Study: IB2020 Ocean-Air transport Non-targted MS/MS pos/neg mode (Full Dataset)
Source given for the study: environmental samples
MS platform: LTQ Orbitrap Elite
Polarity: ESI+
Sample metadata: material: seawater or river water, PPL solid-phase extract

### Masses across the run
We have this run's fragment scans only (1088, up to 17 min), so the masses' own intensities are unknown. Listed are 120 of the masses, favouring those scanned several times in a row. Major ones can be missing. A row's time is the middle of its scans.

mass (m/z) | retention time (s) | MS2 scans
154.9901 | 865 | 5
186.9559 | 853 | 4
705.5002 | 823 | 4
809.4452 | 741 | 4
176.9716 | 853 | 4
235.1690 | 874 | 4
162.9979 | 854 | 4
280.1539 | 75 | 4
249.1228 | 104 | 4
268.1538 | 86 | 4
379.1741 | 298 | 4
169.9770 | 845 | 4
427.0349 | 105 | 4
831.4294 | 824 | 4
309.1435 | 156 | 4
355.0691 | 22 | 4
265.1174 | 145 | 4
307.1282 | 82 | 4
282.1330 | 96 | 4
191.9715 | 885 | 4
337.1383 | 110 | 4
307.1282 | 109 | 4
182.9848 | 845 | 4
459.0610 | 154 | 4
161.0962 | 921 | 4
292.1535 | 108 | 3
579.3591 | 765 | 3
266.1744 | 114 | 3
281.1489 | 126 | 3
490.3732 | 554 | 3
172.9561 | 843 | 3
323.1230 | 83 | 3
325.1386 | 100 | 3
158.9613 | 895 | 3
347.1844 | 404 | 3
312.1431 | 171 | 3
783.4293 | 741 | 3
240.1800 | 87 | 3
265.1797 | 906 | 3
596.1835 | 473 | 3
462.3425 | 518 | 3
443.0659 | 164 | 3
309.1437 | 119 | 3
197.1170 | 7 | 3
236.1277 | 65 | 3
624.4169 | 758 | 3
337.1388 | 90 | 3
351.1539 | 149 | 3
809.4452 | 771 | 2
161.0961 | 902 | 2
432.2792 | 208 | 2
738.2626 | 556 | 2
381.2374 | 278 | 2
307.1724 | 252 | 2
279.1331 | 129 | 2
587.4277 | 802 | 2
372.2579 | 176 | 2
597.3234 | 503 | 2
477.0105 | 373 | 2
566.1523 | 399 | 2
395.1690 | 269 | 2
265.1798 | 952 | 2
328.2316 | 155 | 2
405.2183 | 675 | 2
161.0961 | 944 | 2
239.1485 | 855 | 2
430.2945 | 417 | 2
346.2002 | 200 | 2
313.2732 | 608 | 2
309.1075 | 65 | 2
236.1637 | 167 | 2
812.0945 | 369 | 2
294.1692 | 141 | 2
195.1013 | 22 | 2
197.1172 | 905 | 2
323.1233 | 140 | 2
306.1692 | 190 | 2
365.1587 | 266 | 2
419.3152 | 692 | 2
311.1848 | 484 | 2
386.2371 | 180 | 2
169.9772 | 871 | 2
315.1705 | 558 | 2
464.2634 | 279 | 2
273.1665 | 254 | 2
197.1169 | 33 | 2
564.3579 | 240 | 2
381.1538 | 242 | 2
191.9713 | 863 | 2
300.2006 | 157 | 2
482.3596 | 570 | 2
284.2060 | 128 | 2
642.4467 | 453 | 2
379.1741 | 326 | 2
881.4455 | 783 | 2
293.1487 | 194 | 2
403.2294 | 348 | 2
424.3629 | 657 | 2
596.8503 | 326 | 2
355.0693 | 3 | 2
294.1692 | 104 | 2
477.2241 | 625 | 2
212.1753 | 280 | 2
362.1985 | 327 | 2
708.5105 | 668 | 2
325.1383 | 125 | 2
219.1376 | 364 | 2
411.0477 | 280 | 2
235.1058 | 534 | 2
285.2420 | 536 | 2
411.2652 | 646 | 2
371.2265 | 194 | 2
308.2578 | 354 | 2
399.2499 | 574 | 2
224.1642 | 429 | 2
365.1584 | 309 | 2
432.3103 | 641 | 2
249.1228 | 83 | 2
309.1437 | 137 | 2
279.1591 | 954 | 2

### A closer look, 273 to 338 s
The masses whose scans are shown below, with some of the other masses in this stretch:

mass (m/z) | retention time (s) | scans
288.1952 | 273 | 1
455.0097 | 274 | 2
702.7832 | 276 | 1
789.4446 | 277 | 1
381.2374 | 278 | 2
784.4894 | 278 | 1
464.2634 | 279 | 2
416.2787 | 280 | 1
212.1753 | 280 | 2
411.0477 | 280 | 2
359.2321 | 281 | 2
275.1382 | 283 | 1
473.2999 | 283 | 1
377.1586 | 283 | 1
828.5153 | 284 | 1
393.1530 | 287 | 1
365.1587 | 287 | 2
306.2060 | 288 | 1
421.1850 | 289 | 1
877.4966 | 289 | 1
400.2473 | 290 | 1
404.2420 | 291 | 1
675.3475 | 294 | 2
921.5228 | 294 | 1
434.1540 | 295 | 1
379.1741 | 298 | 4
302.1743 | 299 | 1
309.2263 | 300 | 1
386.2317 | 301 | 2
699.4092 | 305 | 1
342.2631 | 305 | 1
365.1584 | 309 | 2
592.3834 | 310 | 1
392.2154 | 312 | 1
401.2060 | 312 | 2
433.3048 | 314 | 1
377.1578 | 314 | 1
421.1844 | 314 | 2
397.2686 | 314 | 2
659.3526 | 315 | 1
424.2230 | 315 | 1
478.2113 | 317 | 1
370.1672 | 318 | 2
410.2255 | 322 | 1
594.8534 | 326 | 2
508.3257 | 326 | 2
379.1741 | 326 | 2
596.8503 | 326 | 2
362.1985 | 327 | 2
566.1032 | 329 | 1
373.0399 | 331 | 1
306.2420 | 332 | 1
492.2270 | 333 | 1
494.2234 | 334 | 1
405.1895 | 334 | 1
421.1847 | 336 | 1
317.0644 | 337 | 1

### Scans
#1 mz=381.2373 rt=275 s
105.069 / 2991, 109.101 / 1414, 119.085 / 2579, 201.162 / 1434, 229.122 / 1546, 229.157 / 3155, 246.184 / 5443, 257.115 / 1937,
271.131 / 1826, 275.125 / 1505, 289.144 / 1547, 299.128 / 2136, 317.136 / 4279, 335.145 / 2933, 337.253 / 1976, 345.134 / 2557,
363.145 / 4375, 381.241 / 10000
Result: By mass alone: 119.085 C9H11+, 109.101 C8H13+, 105.069 C8H9+.

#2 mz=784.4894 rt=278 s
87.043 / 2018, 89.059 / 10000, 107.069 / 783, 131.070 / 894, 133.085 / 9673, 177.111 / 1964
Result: [M+NH4]+ of C34H70O18, probably HO-PEG17-OH, OCCOCCOCCOCCOCCOCCOCCOCCOCCOCCOCCOCCOCCOCCOCCOCCOCCO. Class: Organooxygen compounds.
Ranked candidates for C34H70O18 [M+NH4]+: HO-PEG17-OH, OCCOCCOCCOCCOCCOCCOCCOCCOCCOCCOCCOCCOCCOCCOCCOCCOCCO, p=87% | not listed, p=13%

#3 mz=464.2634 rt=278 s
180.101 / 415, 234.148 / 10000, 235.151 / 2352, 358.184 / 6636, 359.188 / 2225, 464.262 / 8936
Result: Ion formula probably C25H38NO7+.

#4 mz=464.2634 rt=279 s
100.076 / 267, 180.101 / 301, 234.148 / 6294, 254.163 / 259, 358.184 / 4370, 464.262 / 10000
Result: Ion formula probably C25H38NO7+.

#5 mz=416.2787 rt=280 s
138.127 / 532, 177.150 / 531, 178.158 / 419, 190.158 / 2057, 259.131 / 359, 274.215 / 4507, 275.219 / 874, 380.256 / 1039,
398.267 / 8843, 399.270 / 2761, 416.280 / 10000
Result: Losses from the precursor: H2O to 398.267, 2 H2O to 380.256. By mass alone: 138.127 C9H16N+.

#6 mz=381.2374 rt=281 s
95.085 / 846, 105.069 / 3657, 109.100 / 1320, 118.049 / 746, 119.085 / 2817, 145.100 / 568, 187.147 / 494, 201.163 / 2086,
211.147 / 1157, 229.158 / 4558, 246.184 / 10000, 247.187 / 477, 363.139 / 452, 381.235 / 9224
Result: Ranked ion formulas (unconfirmed): C20H33N2O5+ 0.89. If right, neutral C20H32N2O5, [M+H]+. By mass alone: 119.085 C9H11+, 118.049 C4H8NO3+, 109.100 C8H13+, 105.069 C8H9+, 95.085 C7H11+.

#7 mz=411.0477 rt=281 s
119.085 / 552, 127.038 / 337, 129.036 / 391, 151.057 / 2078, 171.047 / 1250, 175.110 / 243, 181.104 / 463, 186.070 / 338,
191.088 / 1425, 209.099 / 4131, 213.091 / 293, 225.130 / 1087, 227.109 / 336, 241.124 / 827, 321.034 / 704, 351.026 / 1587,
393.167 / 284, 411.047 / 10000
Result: Ranked ion formulas (unconfirmed): C16H20BrN4O2S+ 0.29. Losses from the precursor: C2H4O2 to 351.026. By mass alone: 127.038 C6H7O3+, 119.085 C9H11+.

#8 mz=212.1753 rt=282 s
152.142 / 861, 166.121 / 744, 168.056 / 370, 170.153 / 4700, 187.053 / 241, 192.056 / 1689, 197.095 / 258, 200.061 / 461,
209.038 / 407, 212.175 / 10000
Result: Ion formula probably C11H22N3O+.

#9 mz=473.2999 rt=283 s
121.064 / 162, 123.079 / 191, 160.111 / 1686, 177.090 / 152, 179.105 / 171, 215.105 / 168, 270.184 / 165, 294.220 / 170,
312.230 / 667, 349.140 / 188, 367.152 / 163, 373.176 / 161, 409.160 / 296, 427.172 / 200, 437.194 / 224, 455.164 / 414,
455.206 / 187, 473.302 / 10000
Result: Ranked ion formulas (unconfirmed): C27H41N2O5+ 0.14. By mass alone: 160.111 C11H14N+, 123.079 C8H11O+, 121.064 C8H9O+.

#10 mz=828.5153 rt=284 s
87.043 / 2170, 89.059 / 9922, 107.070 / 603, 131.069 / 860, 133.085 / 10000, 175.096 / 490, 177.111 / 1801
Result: [M+NH4]+ of C36H74O19; best candidate, uncertain: OCCOCCOCCOCCOCCOCCOCCOCCOCCOCCOCCOCCOCCOCCOCCOCCOCCOCCO. Class: Organooxygen compounds.
Ranked candidates for C36H74O19 [M+NH4]+: OCCOCCOCCOCCOCCOCCOCCOCCOCCOCCOCCOCCOCCOCCOCCOCCOCCOCCO, p=69% | not listed, p=31%

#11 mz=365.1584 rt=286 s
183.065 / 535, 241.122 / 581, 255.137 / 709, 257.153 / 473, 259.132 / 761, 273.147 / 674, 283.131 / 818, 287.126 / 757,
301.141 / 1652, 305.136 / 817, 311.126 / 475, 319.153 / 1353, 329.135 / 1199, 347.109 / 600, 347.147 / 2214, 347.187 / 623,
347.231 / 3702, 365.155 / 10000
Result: Likely formula C19H24O7 ([M+H]+, ion C19H25O7+).

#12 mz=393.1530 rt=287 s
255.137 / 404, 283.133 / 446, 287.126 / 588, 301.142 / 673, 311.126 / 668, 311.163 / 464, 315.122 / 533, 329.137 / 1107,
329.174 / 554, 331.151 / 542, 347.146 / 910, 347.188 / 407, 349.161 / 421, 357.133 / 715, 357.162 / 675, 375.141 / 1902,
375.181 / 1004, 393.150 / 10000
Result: Losses from the precursor: H2O to 375.141, CH2O2 to 347.146.

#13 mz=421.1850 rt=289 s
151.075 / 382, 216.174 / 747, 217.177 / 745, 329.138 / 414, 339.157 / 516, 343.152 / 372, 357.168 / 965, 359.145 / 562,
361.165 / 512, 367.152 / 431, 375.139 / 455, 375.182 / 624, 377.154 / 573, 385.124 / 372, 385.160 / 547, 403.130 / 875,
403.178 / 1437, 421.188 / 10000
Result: Losses from the precursor: 3 H2O to 367.152, CH2O2 + H2O to 357.168.

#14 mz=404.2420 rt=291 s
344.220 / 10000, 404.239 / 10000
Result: The ion is C23H34NO5+. This scan alone may not settle the call.

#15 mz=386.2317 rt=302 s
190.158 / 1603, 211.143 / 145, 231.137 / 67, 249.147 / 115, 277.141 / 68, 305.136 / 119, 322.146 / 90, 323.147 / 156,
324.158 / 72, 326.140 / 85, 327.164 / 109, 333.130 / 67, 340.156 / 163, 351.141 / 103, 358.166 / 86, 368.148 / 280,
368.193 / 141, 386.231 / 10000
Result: Ion formula probably C23H32NO4+.

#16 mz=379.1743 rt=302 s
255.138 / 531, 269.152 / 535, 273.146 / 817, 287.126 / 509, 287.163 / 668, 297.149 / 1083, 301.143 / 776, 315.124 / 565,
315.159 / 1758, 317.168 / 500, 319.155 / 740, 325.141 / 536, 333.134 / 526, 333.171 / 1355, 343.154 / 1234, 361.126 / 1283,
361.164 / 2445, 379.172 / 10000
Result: The ion is C20H27O7+. This scan alone may not settle the call.

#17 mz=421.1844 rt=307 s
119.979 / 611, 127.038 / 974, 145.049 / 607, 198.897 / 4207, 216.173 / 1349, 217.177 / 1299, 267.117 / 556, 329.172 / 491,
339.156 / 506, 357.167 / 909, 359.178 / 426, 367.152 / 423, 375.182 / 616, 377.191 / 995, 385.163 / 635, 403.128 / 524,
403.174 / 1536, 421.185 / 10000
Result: The ion is C22H29O8+. This scan alone may not settle the call.

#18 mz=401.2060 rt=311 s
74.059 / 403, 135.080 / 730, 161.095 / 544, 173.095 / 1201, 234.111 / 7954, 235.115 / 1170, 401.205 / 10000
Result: Likely formula C22H28N2O5 ([M+H]+, ion C22H29N2O5+).
Ranked candidates for C22H28N2O5 [M+H]+: CC(Cc1ccc(OCC2CNC(=O)O2)cc1)NCC(O)COc1ccccc1 (in silico), p=20% | not listed, p=80%

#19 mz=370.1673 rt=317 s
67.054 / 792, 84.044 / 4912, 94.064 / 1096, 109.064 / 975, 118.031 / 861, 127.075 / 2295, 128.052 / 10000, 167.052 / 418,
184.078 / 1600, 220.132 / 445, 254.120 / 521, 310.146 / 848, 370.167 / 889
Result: Likely formula C18H27NO5S ([M+H]+, ion C18H28NO5S+).

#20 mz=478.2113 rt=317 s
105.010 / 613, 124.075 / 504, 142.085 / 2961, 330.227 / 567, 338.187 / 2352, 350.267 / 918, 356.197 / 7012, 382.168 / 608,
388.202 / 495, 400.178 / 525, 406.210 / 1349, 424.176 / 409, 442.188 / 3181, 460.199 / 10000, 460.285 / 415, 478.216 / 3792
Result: Losses from the precursor: H2O to 460.199, 2 H2O to 442.188. By mass alone: 142.085 C7H12NO2+, 124.075 C7H10NO+.

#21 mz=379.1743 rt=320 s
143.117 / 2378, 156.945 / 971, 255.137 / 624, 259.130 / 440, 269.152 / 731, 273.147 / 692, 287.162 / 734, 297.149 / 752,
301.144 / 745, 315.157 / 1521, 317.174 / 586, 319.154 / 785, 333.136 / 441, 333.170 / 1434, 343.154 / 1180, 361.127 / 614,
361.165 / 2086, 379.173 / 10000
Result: The ion is C20H27O7+. This scan alone may not settle the call.

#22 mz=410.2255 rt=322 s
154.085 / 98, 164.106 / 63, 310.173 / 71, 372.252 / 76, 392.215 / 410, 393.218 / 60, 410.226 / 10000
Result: By mass alone: 164.106 C10H14NO+, 154.085 C8H12NO2+.

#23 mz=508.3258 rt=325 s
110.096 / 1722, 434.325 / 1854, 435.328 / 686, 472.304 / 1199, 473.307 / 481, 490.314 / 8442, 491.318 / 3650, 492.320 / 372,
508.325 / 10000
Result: Likely formula C28H45NO7 ([M+H]+, ion C28H46NO7+).

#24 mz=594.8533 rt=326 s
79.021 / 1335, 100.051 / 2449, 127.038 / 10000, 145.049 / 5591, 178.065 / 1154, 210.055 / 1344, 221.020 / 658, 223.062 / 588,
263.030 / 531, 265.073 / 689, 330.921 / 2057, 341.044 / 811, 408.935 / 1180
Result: By mass alone: 145.049 C6H9O4+, 127.038 C6H7O3+.

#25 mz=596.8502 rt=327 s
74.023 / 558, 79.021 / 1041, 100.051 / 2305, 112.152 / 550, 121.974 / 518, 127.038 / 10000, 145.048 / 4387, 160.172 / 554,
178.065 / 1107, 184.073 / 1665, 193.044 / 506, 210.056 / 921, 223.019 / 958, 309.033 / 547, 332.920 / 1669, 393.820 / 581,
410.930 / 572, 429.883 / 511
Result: By mass alone: 127.038 C6H7O3+, 74.023 C2H4NO2+.

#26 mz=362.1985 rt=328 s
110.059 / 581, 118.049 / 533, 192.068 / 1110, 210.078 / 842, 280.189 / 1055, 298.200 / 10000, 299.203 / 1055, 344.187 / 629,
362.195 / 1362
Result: Ion formula probably C17H32NO5S+. This scan alone may not settle the call.

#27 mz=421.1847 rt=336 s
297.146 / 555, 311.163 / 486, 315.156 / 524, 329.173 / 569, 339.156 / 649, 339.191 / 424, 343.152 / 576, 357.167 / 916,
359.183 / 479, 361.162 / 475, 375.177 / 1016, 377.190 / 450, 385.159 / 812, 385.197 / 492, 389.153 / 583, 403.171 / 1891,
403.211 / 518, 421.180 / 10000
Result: Losses from the precursor: CH2O2 to 375.177, C2H4O2 to 361.162, CH2O2 + H2O to 357.167.

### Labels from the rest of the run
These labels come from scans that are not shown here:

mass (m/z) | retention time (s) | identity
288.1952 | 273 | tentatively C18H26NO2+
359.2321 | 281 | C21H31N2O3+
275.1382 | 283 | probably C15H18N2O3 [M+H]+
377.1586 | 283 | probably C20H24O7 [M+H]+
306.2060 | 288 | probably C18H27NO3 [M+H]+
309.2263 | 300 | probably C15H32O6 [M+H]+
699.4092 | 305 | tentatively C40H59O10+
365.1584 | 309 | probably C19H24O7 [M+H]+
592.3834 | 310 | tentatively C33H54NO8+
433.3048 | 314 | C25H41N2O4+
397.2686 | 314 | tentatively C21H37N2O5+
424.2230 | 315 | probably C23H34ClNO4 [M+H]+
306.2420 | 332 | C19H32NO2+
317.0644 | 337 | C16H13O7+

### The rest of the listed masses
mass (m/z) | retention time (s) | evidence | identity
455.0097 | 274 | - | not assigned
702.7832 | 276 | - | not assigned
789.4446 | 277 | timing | probably [M+Na]+ of the molecule that gives 784.4894 (likely HO-PEG17-OH), usually a lab contaminant
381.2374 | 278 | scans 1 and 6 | not assigned
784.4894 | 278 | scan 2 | likely HO-PEG17-OH, C34H70O18 [M+NH4]+, usually a lab contaminant
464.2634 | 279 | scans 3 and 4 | tentatively C25H38NO7+
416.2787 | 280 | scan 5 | not assigned
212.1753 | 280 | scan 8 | tentatively C11H22N3O+
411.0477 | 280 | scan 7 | not assigned
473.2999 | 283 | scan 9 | not assigned
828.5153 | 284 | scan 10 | tentatively OCCOCCOCCOCCOCCOCCOCCOCCOCCOCCOCCOCCOCCOCCOCCOCCOCCOCCO, C36H74O19 [M+NH4]+, usually a lab contaminant
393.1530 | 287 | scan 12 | not assigned
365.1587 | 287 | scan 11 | probably C19H24O7 [M+H]+
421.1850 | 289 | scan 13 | not assigned
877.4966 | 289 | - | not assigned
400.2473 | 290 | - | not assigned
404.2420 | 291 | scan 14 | probably C23H34NO5+
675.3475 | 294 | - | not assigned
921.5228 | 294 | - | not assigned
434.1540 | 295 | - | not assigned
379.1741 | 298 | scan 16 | probably C20H27O7+
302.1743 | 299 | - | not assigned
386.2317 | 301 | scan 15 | tentatively C23H32NO4+
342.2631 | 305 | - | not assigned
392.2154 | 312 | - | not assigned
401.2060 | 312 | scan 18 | probably C22H28N2O5 [M+H]+
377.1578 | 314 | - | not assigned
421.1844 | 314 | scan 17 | probably C22H29O8+
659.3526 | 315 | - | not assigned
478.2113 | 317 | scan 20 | not assigned
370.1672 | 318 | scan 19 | probably C18H27NO5S [M+H]+
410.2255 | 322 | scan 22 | not assigned
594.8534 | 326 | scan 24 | not assigned
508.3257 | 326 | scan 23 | probably C28H45NO7 [M+H]+
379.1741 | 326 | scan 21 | probably C20H27O7+
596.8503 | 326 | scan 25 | not assigned
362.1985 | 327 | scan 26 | tentatively C17H32NO5S+
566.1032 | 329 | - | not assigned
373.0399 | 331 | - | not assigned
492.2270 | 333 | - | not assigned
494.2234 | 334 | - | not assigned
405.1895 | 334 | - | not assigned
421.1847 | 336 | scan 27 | not assigned

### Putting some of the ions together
- At 278 s, 2 masses probably come from one molecule, likely HO-PEG17-OH (C34H70O18), usually a lab contaminant: 784.4894 [M+NH4]+ and 789.4446 [M+Na]+.